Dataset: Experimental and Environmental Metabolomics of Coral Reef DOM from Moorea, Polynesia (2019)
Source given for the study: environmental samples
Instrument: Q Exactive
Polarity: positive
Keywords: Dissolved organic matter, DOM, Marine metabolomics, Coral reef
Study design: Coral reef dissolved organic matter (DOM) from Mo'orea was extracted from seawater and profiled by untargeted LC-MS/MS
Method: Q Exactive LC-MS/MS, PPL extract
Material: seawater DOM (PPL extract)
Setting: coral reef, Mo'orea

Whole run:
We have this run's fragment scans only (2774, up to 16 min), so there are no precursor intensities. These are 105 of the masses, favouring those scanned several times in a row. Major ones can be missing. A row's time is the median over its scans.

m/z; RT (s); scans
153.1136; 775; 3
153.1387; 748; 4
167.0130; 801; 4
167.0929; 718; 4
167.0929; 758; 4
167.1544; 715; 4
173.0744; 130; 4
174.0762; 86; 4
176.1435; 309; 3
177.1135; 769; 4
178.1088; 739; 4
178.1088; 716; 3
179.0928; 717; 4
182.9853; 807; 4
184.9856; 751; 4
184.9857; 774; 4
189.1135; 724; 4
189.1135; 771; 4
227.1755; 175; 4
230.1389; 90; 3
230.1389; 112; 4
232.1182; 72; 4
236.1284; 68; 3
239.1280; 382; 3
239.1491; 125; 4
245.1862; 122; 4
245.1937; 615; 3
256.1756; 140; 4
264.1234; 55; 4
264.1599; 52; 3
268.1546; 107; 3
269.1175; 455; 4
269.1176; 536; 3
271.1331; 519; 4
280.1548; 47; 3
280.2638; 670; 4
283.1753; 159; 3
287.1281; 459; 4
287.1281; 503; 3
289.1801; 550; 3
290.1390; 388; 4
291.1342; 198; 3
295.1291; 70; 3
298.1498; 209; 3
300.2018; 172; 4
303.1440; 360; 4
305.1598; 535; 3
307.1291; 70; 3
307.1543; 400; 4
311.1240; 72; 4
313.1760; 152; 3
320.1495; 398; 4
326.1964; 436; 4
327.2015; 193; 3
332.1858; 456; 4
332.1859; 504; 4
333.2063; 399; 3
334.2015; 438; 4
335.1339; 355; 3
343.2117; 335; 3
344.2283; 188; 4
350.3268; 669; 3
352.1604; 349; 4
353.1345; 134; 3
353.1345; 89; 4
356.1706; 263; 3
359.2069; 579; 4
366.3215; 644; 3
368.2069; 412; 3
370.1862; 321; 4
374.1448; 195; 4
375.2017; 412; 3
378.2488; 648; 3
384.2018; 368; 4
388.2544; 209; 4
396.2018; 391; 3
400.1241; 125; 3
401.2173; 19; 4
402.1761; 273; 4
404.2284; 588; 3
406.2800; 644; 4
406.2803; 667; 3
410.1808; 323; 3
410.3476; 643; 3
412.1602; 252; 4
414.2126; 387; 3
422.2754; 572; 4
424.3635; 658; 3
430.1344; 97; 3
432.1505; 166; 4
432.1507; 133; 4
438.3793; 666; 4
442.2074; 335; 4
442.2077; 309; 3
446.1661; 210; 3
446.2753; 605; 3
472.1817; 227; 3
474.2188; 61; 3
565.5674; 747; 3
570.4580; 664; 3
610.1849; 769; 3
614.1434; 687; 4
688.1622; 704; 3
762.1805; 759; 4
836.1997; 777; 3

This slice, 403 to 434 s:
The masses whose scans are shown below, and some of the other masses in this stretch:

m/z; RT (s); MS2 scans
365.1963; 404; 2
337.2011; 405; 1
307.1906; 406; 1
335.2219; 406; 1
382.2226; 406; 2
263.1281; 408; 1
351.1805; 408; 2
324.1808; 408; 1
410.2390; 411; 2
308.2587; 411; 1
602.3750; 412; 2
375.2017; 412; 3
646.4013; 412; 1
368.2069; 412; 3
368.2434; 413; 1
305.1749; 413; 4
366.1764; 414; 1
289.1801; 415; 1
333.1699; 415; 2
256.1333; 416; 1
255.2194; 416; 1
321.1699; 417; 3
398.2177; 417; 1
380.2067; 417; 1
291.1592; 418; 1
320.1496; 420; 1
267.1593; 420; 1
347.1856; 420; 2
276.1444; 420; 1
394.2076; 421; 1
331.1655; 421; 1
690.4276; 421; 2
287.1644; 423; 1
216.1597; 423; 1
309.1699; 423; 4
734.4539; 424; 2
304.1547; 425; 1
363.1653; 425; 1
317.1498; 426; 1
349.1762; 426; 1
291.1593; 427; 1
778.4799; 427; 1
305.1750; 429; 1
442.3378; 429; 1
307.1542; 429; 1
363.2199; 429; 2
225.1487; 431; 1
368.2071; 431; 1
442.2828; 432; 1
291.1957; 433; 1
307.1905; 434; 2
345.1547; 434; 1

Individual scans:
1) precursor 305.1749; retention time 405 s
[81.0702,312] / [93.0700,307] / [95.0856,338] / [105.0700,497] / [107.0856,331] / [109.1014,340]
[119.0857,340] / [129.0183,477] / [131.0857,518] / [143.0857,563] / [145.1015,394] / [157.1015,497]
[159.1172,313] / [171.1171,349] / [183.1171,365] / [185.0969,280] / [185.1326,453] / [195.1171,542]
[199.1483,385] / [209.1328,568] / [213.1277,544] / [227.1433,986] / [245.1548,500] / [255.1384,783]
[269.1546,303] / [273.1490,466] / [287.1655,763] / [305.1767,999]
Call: The ion is C18H25O4+.
Fragment ions: 305.1767 = C18H25O4+ precursor | 273.1490 = C17H21O3+ (loss of CH4O) | 269.1546 = C18H21O2+ (loss of 2 H2O) | 255.1384 = C17H19O2+ | 245.1548 = C16H21O2+ (loss of C2H4O2) | 227.1433 = C16H19O+ (loss of C2H6O3) | 213.1277 = C15H17O+ (loss of C3H8O3) | 209.1328 = C16H17+ | 199.1483 = C15H19+ | 195.1171 = C15H15+ | 185.1326 = C14H17+ | 185.0969 = C13H13O+ | 183.1171 = C14H15+ | 171.1171 = C13H15+ | 159.1172 = C12H15+ | 157.1015 = C12H13+ | 145.1015 = C11H13+ | 143.0857 = C11H11+ | 131.0857 = C10H11+ | 129.0183 = C5H5O4+ | 119.0857 = C9H11+ | 109.1014 = C8H13+ | 107.0856 = C8H11+ | 105.0700 = C8H9+ | 95.0856 = C7H11+ | 93.0700 = C7H9+ | 81.0702 = C6H9+

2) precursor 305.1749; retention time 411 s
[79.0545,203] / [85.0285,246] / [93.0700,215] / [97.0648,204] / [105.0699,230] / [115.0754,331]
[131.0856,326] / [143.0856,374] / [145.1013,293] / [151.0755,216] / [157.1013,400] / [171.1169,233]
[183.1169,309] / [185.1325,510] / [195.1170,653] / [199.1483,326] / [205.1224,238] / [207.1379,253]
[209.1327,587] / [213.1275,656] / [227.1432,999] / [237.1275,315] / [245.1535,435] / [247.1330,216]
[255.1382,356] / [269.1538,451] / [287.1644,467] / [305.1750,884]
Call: The ion is C18H25O4+.
Fragment ions: 305.1750 = C18H25O4+ precursor | 287.1644 = C18H23O3+ (loss of H2O) | 269.1538 = C18H21O2+ (loss of 2 H2O) | 255.1382 = C17H19O2+ | 247.1330 = C15H19O3+ (loss of C3H6O) | 245.1535 = C16H21O2+ (loss of C2H4O2) | 237.1275 = C17H17O+ | 227.1432 = C16H19O+ (loss of C2H6O3) | 213.1275 = C15H17O+ (loss of C3H8O3) | 209.1327 = C16H17+ | 207.1379 = C13H19O2+ (loss of C5H6O2) | 205.1224 = C13H17O2+ | 199.1483 = C15H19+ | 195.1170 = C15H15+ | 185.1325 = C14H17+ | 183.1169 = C14H15+ | 171.1169 = C13H15+ | 157.1013 = C12H13+ | 151.0755 = C9H11O2+ | 145.1013 = C11H13+ | 143.0856 = C11H11+ | 131.0856 = C10H11+ | 115.0754 = C6H11O2+ | 105.0699 = C8H9+ | 97.0648 = C6H9O+ | 93.0700 = C7H9+ | 85.0285 = C4H5O2+ | 79.0545 = C6H7+

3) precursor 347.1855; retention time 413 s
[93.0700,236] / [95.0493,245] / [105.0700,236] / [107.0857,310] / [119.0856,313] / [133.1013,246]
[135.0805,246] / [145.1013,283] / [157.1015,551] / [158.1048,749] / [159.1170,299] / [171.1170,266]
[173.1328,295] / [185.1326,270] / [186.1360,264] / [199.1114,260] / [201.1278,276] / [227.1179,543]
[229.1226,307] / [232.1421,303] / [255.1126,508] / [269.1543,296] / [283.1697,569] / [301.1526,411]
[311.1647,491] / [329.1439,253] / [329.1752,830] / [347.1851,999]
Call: The ion is C20H27O5+.
Fragment ions: 347.1851 = C20H27O5+ precursor | 329.1752 = C20H25O4+ (loss of H2O) | 311.1647 = C20H23O3+ (loss of 2 H2O) | 283.1697 = C19H23O2+ (loss of CH2O2 + H2O) | 269.1543 = C18H21O2+ (loss of C2H6O3) | 229.1226 = C15H17O2+ | 201.1278 = C14H17O+ | 199.1114 = C14H15O+ | 185.1326 = C14H17+ | 173.1328 = C13H17+ | 171.1170 = C13H15+ | 159.1170 = C12H15+ | 157.1015 = C12H13+ | 145.1013 = C11H13+ | 135.0805 = C9H11O+ | 133.1013 = C10H13+ | 119.0856 = C9H11+ | 107.0857 = C8H11+ | 105.0700 = C8H9+ | 95.0493 = C6H7O+ | 93.0700 = C7H9+

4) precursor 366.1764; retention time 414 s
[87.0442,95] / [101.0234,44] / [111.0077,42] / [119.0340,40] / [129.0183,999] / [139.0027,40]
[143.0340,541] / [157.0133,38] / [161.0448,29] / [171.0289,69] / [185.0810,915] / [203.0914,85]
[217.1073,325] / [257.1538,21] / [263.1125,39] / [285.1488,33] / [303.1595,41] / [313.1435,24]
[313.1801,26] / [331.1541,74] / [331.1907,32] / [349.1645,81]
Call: Likely formula C15H24O9 ([M+NH4]+, ion C15H28NO9+).
Fragment ions: 217.1073 = C10H17O5+ | 203.0914 = C9H15O5+ | 185.0810 = C9H13O4+ | 171.0289 = C7H7O5+ | 143.0340 = C6H7O4+ | 129.0183 = C5H5O4+ | 111.0077 = C5H3O3+ | 101.0234 = C4H5O3+ | 87.0442 = C4H7O2+

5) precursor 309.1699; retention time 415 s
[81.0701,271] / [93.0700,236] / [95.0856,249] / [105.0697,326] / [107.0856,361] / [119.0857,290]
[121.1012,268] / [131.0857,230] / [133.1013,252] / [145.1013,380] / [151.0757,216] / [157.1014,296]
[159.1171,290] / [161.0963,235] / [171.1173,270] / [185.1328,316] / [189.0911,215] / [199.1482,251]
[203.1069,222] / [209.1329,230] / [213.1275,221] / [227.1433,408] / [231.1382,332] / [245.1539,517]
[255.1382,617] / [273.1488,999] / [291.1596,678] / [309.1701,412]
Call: Likely formula C17H24O5 ([M+H]+, ion C17H25O5+).
Fragment ions: 309.1701 = C17H25O5+ precursor | 291.1596 = C17H23O4+ (loss of H2O) | 273.1488 = C17H21O3+ (loss of 2 H2O) | 255.1382 = C17H19O2+ (loss of 3 H2O) | 245.1539 = C16H21O2+ (loss of CH2O2 + H2O) | 231.1382 = C15H19O2+ (loss of C2H6O3) | 227.1433 = C16H19O+ | 213.1275 = C15H17O+ | 209.1329 = C16H17+ | 203.1069 = C13H15O2+ | 199.1482 = C15H19+ | 189.0911 = C12H13O2+ | 185.1328 = C14H17+ | 171.1173 = C13H15+ | 161.0963 = C11H13O+ | 159.1171 = C12H15+ | 157.1014 = C12H13+ | 151.0757 = C9H11O2+ | 145.1013 = C11H13+ | 133.1013 = C10H13+ | 131.0857 = C10H11+ | 121.1012 = C9H13+ | 119.0857 = C9H11+ | 107.0856 = C8H11+ | 105.0697 = C8H9+ | 95.0856 = C7H11+ | 93.0700 = C7H9+ | 81.0701 = C6H9+

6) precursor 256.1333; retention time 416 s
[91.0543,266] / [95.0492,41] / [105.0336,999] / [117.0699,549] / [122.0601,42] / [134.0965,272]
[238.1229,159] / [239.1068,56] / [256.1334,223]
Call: Level 2: N-Benzoyl-L-phenylalaninol | C16H17NO2 | [M+H]+ | O=C(NC(CO)Cc1ccccc1)c1ccccc1.
Fragment ions: 256.1334 = C16H18NO2+ precursor | 239.1068 = C16H15O2+ (loss of NH3) | 238.1229 = C16H16NO+ (loss of H2O) | 134.0965 = C9H12N+ | 122.0601 = C7H8NO+ | 117.0699 = C9H9+ | 105.0336 = C7H5O+ benzoyl | 95.0492 = C6H7O+ | 91.0543 = C7H7+ benzyl/tropylium

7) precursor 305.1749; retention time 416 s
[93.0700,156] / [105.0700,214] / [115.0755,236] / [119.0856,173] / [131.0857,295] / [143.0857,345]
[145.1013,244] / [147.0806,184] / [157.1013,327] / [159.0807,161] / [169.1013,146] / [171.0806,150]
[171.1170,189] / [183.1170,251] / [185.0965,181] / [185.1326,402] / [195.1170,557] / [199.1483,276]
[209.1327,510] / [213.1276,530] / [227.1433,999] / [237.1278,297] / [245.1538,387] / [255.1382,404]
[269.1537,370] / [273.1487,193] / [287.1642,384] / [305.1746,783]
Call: The ion is C18H25O4+.
Fragment ions: 305.1746 = C18H25O4+ precursor | 287.1642 = C18H23O3+ (loss of H2O) | 273.1487 = C17H21O3+ (loss of CH4O) | 269.1537 = C18H21O2+ (loss of 2 H2O) | 255.1382 = C17H19O2+ | 245.1538 = C16H21O2+ (loss of C2H4O2) | 237.1278 = C17H17O+ | 227.1433 = C16H19O+ (loss of C2H6O3) | 213.1276 = C15H17O+ (loss of C3H8O3) | 209.1327 = C16H17+ | 199.1483 = C15H19+ | 195.1170 = C15H15+ | 185.1326 = C14H17+ | 185.0965 = C13H13O+ | 183.1170 = C14H15+ | 171.1170 = C13H15+ | 171.0806 = C12H11O+ | 169.1013 = C13H13+ | 159.0807 = C11H11O+ | 157.1013 = C12H13+ | 147.0806 = C10H11O+ | 145.1013 = C11H13+ | 143.0857 = C11H11+ | 131.0857 = C10H11+ | 119.0856 = C9H11+ | 115.0755 = C6H11O2+ | 105.0700 = C8H9+ | 93.0700 = C7H9+

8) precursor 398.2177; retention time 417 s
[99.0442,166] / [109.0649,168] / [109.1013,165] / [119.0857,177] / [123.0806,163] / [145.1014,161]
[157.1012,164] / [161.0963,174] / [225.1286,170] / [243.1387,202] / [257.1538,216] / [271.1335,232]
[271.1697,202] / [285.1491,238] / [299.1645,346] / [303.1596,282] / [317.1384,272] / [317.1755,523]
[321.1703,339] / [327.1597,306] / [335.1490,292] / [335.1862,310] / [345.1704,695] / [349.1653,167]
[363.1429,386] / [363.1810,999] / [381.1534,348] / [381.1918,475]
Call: Likely formula C20H28O7 ([M+NH4]+, ion C20H32NO7+).
Fragment ions: 381.1918 = C20H29O7+ (loss of NH3) | 363.1810 = C20H27O6+ (loss of H2O + NH3) | 349.1653 = C19H25O6+ | 345.1704 = C20H25O5+ (loss of 2 H2O + NH3) | 335.1862 = C19H27O5+ (loss of CH5NO2) | 335.1490 = C18H23O6+ | 327.1597 = C20H23O4+ | 321.1703 = C18H25O5+ (loss of C2H7NO2) | 317.1755 = C19H25O4+ | 317.1384 = C18H21O5+ | 303.1596 = C18H23O4+ | 299.1645 = C19H23O3+ | 285.1491 = C18H21O3+ | 271.1697 = C18H23O2+ | 271.1335 = C17H19O3+ | 257.1538 = C17H21O2+ | 161.0963 = C11H13O+ | 157.1012 = C12H13+ | 145.1014 = C11H13+ | 123.0806 = C8H11O+ | 119.0857 = C9H11+ | 109.1013 = C8H13+ | 109.0649 = C7H9O+ | 99.0442 = C5H7O2+

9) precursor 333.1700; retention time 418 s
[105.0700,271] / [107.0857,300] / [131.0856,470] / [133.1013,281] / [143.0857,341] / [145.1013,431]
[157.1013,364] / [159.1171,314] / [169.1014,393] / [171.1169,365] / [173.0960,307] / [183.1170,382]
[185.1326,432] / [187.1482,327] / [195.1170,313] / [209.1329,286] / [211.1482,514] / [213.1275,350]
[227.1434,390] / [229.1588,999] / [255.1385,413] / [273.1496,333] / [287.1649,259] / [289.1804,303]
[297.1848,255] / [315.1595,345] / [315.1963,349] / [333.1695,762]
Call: The ion is C19H25O5+.
Fragment ions: 333.1695 = C19H25O5+ precursor | 315.1595 = C19H23O4+ (loss of H2O) | 289.1804 = C18H25O3+ (loss of CO2) | 287.1649 = C18H23O3+ (loss of CH2O2) | 273.1496 = C17H21O3+ (loss of C2H4O2) | 255.1385 = C17H19O2+ (loss of C2H6O3) | 229.1588 = C16H21O+ | 227.1434 = C16H19O+ | 213.1275 = C15H17O+ | 211.1482 = C16H19+ | 209.1329 = C16H17+ | 195.1170 = C15H15+ | 187.1482 = C14H19+ | 185.1326 = C14H17+ | 183.1170 = C14H15+ | 173.0960 = C12H13O+ | 171.1169 = C13H15+ | 169.1014 = C13H13+ | 159.1171 = C12H15+ | 157.1013 = C12H13+ | 145.1013 = C11H13+ | 143.0857 = C11H11+ | 133.1013 = C10H13+ | 131.0856 = C10H11+ | 107.0857 = C8H11+ | 105.0700 = C8H9+

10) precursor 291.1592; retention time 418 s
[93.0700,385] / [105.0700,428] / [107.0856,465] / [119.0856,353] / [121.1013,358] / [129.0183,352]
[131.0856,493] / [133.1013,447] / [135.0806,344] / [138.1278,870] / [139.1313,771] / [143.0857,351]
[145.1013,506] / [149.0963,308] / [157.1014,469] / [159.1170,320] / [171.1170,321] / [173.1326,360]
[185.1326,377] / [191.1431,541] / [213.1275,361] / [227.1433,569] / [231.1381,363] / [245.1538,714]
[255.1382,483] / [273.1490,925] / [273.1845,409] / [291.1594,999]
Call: The ion is C17H23O4+.
Fragment ions: 291.1594 = C17H23O4+ precursor | 273.1490 = C17H21O3+ (loss of H2O) | 255.1382 = C17H19O2+ (loss of 2 H2O) | 245.1538 = C16H21O2+ (loss of CH2O2) | 231.1381 = C15H19O2+ (loss of C2H4O2) | 227.1433 = C16H19O+ (loss of CH2O2 + H2O) | 213.1275 = C15H17O+ (loss of C2H6O3) | 191.1431 = C13H19O+ | 185.1326 = C14H17+ | 173.1326 = C13H17+ | 171.1170 = C13H15+ | 159.1170 = C12H15+ | 157.1014 = C12H13+ | 149.0963 = C10H13O+ | 145.1013 = C11H13+ | 143.0857 = C11H11+ | 135.0806 = C9H11O+ | 133.1013 = C10H13+ | 131.0856 = C10H11+ | 129.0183 = C5H5O4+ | 121.1013 = C9H13+ | 119.0856 = C9H11+ | 107.0856 = C8H11+ | 105.0700 = C8H9+ | 93.0700 = C7H9+

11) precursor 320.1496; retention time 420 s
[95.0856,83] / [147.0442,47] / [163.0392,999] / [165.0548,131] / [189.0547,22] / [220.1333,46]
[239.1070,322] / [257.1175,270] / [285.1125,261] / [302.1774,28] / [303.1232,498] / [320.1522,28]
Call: Likely formula C17H18O5 ([M+NH4]+, ion C17H22NO5+).
Fragment ions: 320.1522 = C17H22NO5+ precursor | 303.1232 = C17H19O5+ (loss of NH3) | 285.1125 = C17H17O4+ (loss of H2O + NH3) | 257.1175 = C16H17O3+ (loss of CH5NO2) | 239.1070 = C16H15O2+ | 220.1333 = C13H18NO2+ | 165.0548 = C9H9O3+ | 163.0392 = C9H7O3+ | 147.0442 = C9H7O2+ | 95.0856 = C7H11+

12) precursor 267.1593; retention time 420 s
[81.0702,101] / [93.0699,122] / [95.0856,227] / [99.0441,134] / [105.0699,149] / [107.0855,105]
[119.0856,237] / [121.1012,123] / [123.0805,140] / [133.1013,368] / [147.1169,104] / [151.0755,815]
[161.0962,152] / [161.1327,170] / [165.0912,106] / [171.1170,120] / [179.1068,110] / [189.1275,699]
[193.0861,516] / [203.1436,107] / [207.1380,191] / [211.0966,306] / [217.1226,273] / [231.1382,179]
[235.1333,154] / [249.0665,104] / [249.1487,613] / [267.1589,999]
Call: The ion is C15H23O4+.
Fragment ions: 267.1589 = C15H23O4+ precursor | 249.1487 = C15H21O3+ (loss of H2O) | 235.1333 = C14H19O3+ (loss of CH4O) | 231.1382 = C15H19O2+ (loss of 2 H2O) | 217.1226 = C14H17O2+ | 211.0966 = C11H15O4+ (loss of C4H8) | 207.1380 = C13H19O2+ (loss of C2H4O2) | 203.1436 = C14H19O+ (loss of CH2O2 + H2O) | 193.0861 = C11H13O3+ (loss of C4H10O) | 189.1275 = C13H17O+ (loss of C2H6O3) | 179.1068 = C11H15O2+ (loss of C4H8O2) | 171.1170 = C13H15+ | 165.0912 = C10H13O2+ | 161.1327 = C12H17+ | 161.0962 = C11H13O+ | 151.0755 = C9H11O2+ | 147.1169 = C11H15+ | 133.1013 = C10H13+ | 123.0805 = C8H11O+ | 121.1012 = C9H13+ | 119.0856 = C9H11+ | 107.0855 = C8H11+ | 105.0699 = C8H9+ | 99.0441 = C5H7O2+ | 95.0856 = C7H11+ | 93.0699 = C7H9+ | 81.0702 = C6H9+

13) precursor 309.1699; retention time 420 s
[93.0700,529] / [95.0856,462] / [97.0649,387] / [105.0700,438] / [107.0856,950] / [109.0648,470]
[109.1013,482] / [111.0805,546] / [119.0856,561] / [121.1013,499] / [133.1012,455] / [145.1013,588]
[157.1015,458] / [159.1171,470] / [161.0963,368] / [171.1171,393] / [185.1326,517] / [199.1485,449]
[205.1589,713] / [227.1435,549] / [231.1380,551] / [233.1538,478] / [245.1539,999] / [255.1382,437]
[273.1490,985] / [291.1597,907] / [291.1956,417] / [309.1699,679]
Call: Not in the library, but it fragments like 6,7-bis(hydroxymethyl)-4,9a-dimethyl-2,7,8,9-tetrahydro-1H-benzo[7]annulen-3-one (CC1=C2C=C(CO)C(CO)CCC2(C)CCC1=O) offset by +58.0055 = +C2H2O2. 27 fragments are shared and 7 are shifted. So [M+H]+ of C17H24O5. The scaffold is a hypothesis.
Fragment ions: 309.1699 = C17H25O5+ precursor | 291.1597 = C17H23O4+ (loss of H2O) | 273.1490 = C17H21O3+ (loss of 2 H2O) | 255.1382 = C17H19O2+ (loss of 3 H2O) | 245.1539 = C16H21O2+ (loss of CH2O2 + H2O) | 233.1538 = C15H21O2+ (loss of C2H4O3) | 231.1380 = C15H19O2+ (loss of C2H6O3) | 205.1589 = C14H21O+ | 185.1326 = C14H17+ | 171.1171 = C13H15+ | 161.0963 = C11H13O+ | 159.1171 = C12H15+ | 157.1015 = C12H13+ | 145.1013 = C11H13+ | 133.1012 = C10H13+ | 121.1013 = C9H13+ | 119.0856 = C9H11+ | 111.0805 = C7H11O+ | 109.1013 = C8H13+ | 109.0648 = C7H9O+ | 107.0856 = C8H11+ | 105.0700 = C8H9+ | 97.0649 = C6H9O+ | 95.0856 = C7H11+ | 93.0700 = C7H9+

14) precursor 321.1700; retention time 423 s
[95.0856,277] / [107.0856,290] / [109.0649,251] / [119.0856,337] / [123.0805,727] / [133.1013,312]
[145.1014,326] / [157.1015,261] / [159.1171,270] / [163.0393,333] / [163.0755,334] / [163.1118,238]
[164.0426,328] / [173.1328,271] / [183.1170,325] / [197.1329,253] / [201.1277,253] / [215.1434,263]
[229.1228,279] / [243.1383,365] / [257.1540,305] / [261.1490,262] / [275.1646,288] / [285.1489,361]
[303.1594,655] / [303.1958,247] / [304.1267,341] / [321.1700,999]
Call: Likely formula C18H24O5 ([M+H]+, ion C18H25O5+).
Fragment ions: 321.1700 = C18H25O5+ precursor | 303.1594 = C18H23O4+ (loss of H2O) | 285.1489 = C18H21O3+ (loss of 2 H2O) | 275.1646 = C17H23O3+ (loss of CH2O2) | 261.1490 = C16H21O3+ (loss of C2H4O2) | 257.1540 = C17H21O2+ (loss of CH2O2 + H2O) | 243.1383 = C16H19O2+ (loss of C2H6O3) | 229.1228 = C15H17O2+ (loss of C3H8O3) | 215.1434 = C15H19O+ | 201.1277 = C14H17O+ | 197.1329 = C15H17+ | 183.1170 = C14H15+ | 173.1328 = C13H17+ | 163.1118 = C11H15O+ | 163.0755 = C10H11O2+ | 163.0393 = C9H7O3+ | 159.1171 = C12H15+ | 157.1015 = C12H13+ | 145.1014 = C11H13+ | 133.1013 = C10H13+ | 123.0805 = C8H11O+ | 119.0856 = C9H11+ | 109.0649 = C7H9O+ | 107.0856 = C8H11+ | 95.0856 = C7H11+

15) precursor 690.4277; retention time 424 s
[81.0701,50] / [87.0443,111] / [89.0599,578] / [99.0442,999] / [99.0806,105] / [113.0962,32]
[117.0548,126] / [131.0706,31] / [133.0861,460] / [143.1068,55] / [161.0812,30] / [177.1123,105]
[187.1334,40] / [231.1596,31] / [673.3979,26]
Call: Likely formula C31H60O15 ([M+NH4]+, ion C31H64NO15+). Class: Organooxygen compounds.
Fragment ions: 187.1334 = C10H19O3+ | 177.1123 = C8H17O4+ | 143.1068 = C8H15O2+ | 133.0861 = C6H13O3+ | 117.0548 = C5H9O3+ | 99.0806 = C6H11O+ | 99.0442 = C5H7O2+ | 89.0599 = C4H9O2+ | 87.0443 = C4H7O2+ | 81.0701 = C6H9+
Ranked candidates for C31H60O15 [M+NH4]+: C#CCOCCOCCOCCOCCOCCOCCOCCOCCOCCOCCOCCOCCOCCOCCO 0.19 | C=CC(=O)OCCOCCOCCOCCOCCOCCOCCOCCOCCOCCOCCOCCOCCOCC 0.06 | not listed 0.75

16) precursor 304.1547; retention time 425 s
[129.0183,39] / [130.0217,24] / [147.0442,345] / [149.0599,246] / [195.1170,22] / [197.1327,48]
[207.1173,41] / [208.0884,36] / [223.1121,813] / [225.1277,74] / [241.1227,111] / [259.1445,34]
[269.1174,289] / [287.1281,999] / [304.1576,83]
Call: Likely formula C17H18O4 ([M+NH4]+, ion C17H22NO4+).
Fragment ions: 304.1576 = C17H22NO4+ precursor | 287.1281 = C17H19O4+ (loss of NH3) | 269.1174 = C17H17O3+ (loss of H2O + NH3) | 241.1227 = C16H17O2+ (loss of CH5NO2) | 225.1277 = C16H17O+ (loss of CH5NO3) | 223.1121 = C16H15O+ | 207.1173 = C16H15+ | 197.1327 = C15H17+ | 149.0599 = C9H9O2+ | 147.0442 = C9H7O2+

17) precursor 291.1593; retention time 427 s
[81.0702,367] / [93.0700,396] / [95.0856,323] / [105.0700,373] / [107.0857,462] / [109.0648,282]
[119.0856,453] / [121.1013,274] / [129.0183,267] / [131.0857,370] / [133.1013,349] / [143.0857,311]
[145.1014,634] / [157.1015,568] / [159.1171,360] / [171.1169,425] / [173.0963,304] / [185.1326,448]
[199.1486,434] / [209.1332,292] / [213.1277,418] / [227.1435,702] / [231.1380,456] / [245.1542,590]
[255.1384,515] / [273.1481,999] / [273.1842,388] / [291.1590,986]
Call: The ion is C17H23O4+.
Fragment ions: 291.1590 = C17H23O4+ precursor | 273.1481 = C17H21O3+ (loss of H2O) | 255.1384 = C17H19O2+ (loss of 2 H2O) | 245.1542 = C16H21O2+ (loss of CH2O2) | 231.1380 = C15H19O2+ (loss of C2H4O2) | 227.1435 = C16H19O+ (loss of CH2O2 + H2O) | 213.1277 = C15H17O+ (loss of C2H6O3) | 209.1332 = C16H17+ | 199.1486 = C15H19+ (loss of C2H4O4) | 185.1326 = C14H17+ | 173.0963 = C12H13O+ | 171.1169 = C13H15+ | 159.1171 = C12H15+ | 157.1015 = C12H13+ | 145.1014 = C11H13+ | 143.0857 = C11H11+ | 133.1013 = C10H13+ | 131.0857 = C10H11+ | 129.0183 = C5H5O4+ | 121.1013 = C9H13+ | 119.0856 = C9H11+ | 109.0648 = C7H9O+ | 107.0857 = C8H11+ | 105.0700 = C8H9+ | 95.0856 = C7H11+ | 93.0700 = C7H9+ | 81.0702 = C6H9+

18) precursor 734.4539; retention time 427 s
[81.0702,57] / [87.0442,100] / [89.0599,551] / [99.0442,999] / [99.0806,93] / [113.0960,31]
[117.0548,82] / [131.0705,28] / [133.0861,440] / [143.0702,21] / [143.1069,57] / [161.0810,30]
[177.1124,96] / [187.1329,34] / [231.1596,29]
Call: Likely formula C33H64O16 ([M+NH4]+, ion C33H68NO16+).
Fragment ions: 177.1124 = C8H17O4+ | 143.1069 = C8H15O2+ | 133.0861 = C6H13O3+ | 117.0548 = C5H9O3+ | 99.0806 = C6H11O+ | 99.0442 = C5H7O2+ | 89.0599 = C4H9O2+ | 87.0442 = C4H7O2+ | 81.0702 = C6H9+

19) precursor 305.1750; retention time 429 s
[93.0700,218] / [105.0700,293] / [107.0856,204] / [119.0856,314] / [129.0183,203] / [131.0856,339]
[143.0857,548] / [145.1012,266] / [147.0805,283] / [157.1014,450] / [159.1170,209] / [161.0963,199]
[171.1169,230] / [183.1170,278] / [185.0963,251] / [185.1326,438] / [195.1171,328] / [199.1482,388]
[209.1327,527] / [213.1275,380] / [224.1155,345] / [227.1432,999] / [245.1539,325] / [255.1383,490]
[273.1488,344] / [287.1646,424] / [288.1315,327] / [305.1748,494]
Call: The ion is C18H25O4+.
Fragment ions: 305.1748 = C18H25O4+ precursor | 287.1646 = C18H23O3+ (loss of H2O) | 273.1488 = C17H21O3+ (loss of CH4O) | 255.1383 = C17H19O2+ | 245.1539 = C16H21O2+ (loss of C2H4O2) | 227.1432 = C16H19O+ (loss of C2H6O3) | 213.1275 = C15H17O+ (loss of C3H8O3) | 209.1327 = C16H17+ | 199.1482 = C15H19+ | 195.1171 = C15H15+ | 185.1326 = C14H17+ | 185.0963 = C13H13O+ | 183.1170 = C14H15+ | 171.1169 = C13H15+ | 161.0963 = C11H13O+ | 159.1170 = C12H15+ | 157.1014 = C12H13+ | 147.0805 = C10H11O+ | 145.1012 = C11H13+ | 143.0857 = C11H11+ | 131.0856 = C10H11+ | 129.0183 = C5H5O4+ | 119.0856 = C9H11+ | 107.0856 = C8H11+ | 105.0700 = C8H9+ | 93.0700 = C7H9+

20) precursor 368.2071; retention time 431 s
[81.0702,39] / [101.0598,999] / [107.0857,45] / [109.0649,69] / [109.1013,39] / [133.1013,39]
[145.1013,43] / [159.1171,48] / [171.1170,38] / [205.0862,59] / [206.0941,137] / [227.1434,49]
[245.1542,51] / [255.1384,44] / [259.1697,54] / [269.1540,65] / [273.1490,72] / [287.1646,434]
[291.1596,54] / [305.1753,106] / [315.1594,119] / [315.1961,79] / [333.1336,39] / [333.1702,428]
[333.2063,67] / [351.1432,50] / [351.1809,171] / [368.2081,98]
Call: Likely formula C19H26O6 ([M+NH4]+, ion C19H30NO6+).
Fragment ions: 368.2081 = C19H30NO6+ precursor | 351.1809 = C19H27O6+ (loss of NH3) | 333.1702 = C19H25O5+ (loss of H2O + NH3) | 315.1594 = C19H23O4+ (loss of 2 H2O + NH3) | 305.1753 = C18H25O4+ (loss of CH5NO2) | 291.1596 = C17H23O4+ (loss of C2H7NO2) | 287.1646 = C18H23O3+ | 273.1490 = C17H21O3+ | 269.1540 = C18H21O2+ | 259.1697 = C17H23O2+ | 255.1384 = C17H19O2+ | 245.1542 = C16H21O2+ | 227.1434 = C16H19O+ | 206.0941 = C12H14O3+• | 205.0862 = C12H13O3+ | 159.1171 = C12H15+ | 145.1013 = C11H13+ | 109.0649 = C7H9O+ | 107.0857 = C8H11+ | 101.0598 = C5H9O2+

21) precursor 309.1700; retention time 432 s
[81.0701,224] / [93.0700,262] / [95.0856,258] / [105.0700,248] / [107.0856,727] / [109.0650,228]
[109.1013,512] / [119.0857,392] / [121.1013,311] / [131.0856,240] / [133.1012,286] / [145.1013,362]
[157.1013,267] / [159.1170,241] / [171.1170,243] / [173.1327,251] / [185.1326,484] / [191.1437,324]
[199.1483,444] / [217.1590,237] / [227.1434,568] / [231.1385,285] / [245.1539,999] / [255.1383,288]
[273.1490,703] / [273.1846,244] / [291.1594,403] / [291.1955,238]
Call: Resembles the [M+H]+ spectrum of Burrodin (C=C1C(=O)OC2CC(C)C3C(O)CC(=O)C3(C)CC12, m/z 265.1434); the precursor differs by +C2H4O. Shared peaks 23, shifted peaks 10. Likely C17H24O5, observed as [M+H]+. Treat the relationship as a lead only.
Fragment ions: 291.1594 = C17H23O4+ (loss of H2O) | 273.1490 = C17H21O3+ (loss of 2 H2O) | 255.1383 = C17H19O2+ (loss of 3 H2O) | 245.1539 = C16H21O2+ (loss of CH2O2 + H2O) | 231.1385 = C15H19O2+ (loss of C2H6O3) | 227.1434 = C16H19O+ | 217.1590 = C15H21O+ (loss of C2H4O4) | 191.1437 = C13H19O+ | 173.1327 = C13H17+ | 159.1170 = C12H15+ | 157.1013 = C12H13+ | 145.1013 = C11H13+ | 133.1012 = C10H13+ | 131.0856 = C10H11+ | 121.1013 = C9H13+ | 119.0857 = C9H11+ | 109.1013 = C8H13+ | 109.0650 = C7H9O+ | 107.0856 = C8H11+ | 105.0700 = C8H9+ | 95.0856 = C7H11+ | 93.0700 = C7H9+ | 81.0701 = C6H9+

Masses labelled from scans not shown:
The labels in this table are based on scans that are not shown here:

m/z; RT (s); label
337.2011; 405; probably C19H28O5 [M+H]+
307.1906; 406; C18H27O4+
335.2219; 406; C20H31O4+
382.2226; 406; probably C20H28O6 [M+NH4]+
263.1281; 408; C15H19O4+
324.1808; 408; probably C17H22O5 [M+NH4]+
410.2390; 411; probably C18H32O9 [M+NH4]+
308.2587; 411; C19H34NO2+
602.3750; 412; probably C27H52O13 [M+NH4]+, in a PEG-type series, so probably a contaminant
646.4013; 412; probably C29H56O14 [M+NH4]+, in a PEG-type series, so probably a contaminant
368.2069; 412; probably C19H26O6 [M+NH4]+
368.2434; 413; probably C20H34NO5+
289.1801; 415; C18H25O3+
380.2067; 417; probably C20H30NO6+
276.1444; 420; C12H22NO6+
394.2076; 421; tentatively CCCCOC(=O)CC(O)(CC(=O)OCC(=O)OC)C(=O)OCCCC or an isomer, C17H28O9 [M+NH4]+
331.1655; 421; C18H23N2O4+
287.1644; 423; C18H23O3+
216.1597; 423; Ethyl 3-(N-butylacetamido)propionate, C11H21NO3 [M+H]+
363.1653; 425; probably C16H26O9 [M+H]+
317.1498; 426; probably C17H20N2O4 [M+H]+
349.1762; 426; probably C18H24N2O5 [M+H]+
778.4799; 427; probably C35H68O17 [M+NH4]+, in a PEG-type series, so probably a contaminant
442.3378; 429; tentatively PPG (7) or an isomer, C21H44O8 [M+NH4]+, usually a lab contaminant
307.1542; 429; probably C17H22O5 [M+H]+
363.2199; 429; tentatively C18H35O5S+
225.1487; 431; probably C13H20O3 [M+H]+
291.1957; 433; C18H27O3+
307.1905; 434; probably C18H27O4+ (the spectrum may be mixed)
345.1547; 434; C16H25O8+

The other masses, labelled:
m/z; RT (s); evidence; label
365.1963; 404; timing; probably [M+H]+ of the molecule that gives 382.2226 (C20H28O6)
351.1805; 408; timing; probably [M+H]+ of the molecule that gives 368.2069 (C19H26O6)
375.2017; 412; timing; probably [M+H-H2O]+ of the molecule that gives 410.2390 (C18H32O9)
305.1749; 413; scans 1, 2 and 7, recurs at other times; C18H25O4+ (perhaps background, or a peak's tail)
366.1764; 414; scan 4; probably C15H24O9 [M+NH4]+
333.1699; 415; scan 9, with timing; probably [M+H-H2O]+ of the molecule that gives 368.2069 (C19H26O6)
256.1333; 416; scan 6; putatively N-Benzoyl-L-phenylalaninol, C16H17NO2 [M+H]+
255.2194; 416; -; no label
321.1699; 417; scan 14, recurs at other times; probably C18H24O5 [M+H]+ (perhaps background, or a peak's tail)
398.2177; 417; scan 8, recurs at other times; probably C20H28O7 [M+NH4]+ (perhaps background, or a peak's tail)
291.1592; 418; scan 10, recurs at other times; C17H23O4+ (perhaps background, or a peak's tail)
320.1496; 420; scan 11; probably C17H18O5 [M+NH4]+
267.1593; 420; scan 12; C15H23O4+
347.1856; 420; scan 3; C20H27O5+
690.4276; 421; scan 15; probably C31H60O15 [M+NH4]+, in a PEG-type series, so probably a contaminant
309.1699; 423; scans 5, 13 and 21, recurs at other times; probably C17H24O5 [M+H]+ (perhaps background, or a peak's tail)
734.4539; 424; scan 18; probably C33H64O16 [M+NH4]+, in a PEG-type series, so probably a contaminant
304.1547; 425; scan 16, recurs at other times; probably C17H18O4 [M+NH4]+ (perhaps background, or a peak's tail)
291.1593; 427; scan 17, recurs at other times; C17H23O4+ (perhaps background, or a peak's tail)
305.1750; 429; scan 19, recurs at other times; C18H25O4+ (perhaps background, or a peak's tail)
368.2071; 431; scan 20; probably C19H26O6 [M+NH4]+
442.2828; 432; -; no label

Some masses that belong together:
- At 406 s, 2 masses probably come from one molecule, C20H28O6: 382.2226 [M+NH4]+ and 365.1963 [M+H]+.
- At 411 s, 2 masses probably come from one molecule, C18H32O9: 410.2390 [M+NH4]+ and 375.2017 [M+H-H2O]+.
- At 412 s, 3 masses probably come from one molecule, C19H26O6: 368.2069 [M+NH4]+, 351.1805 [M+H]+ and 333.1699 [M+H-H2O]+.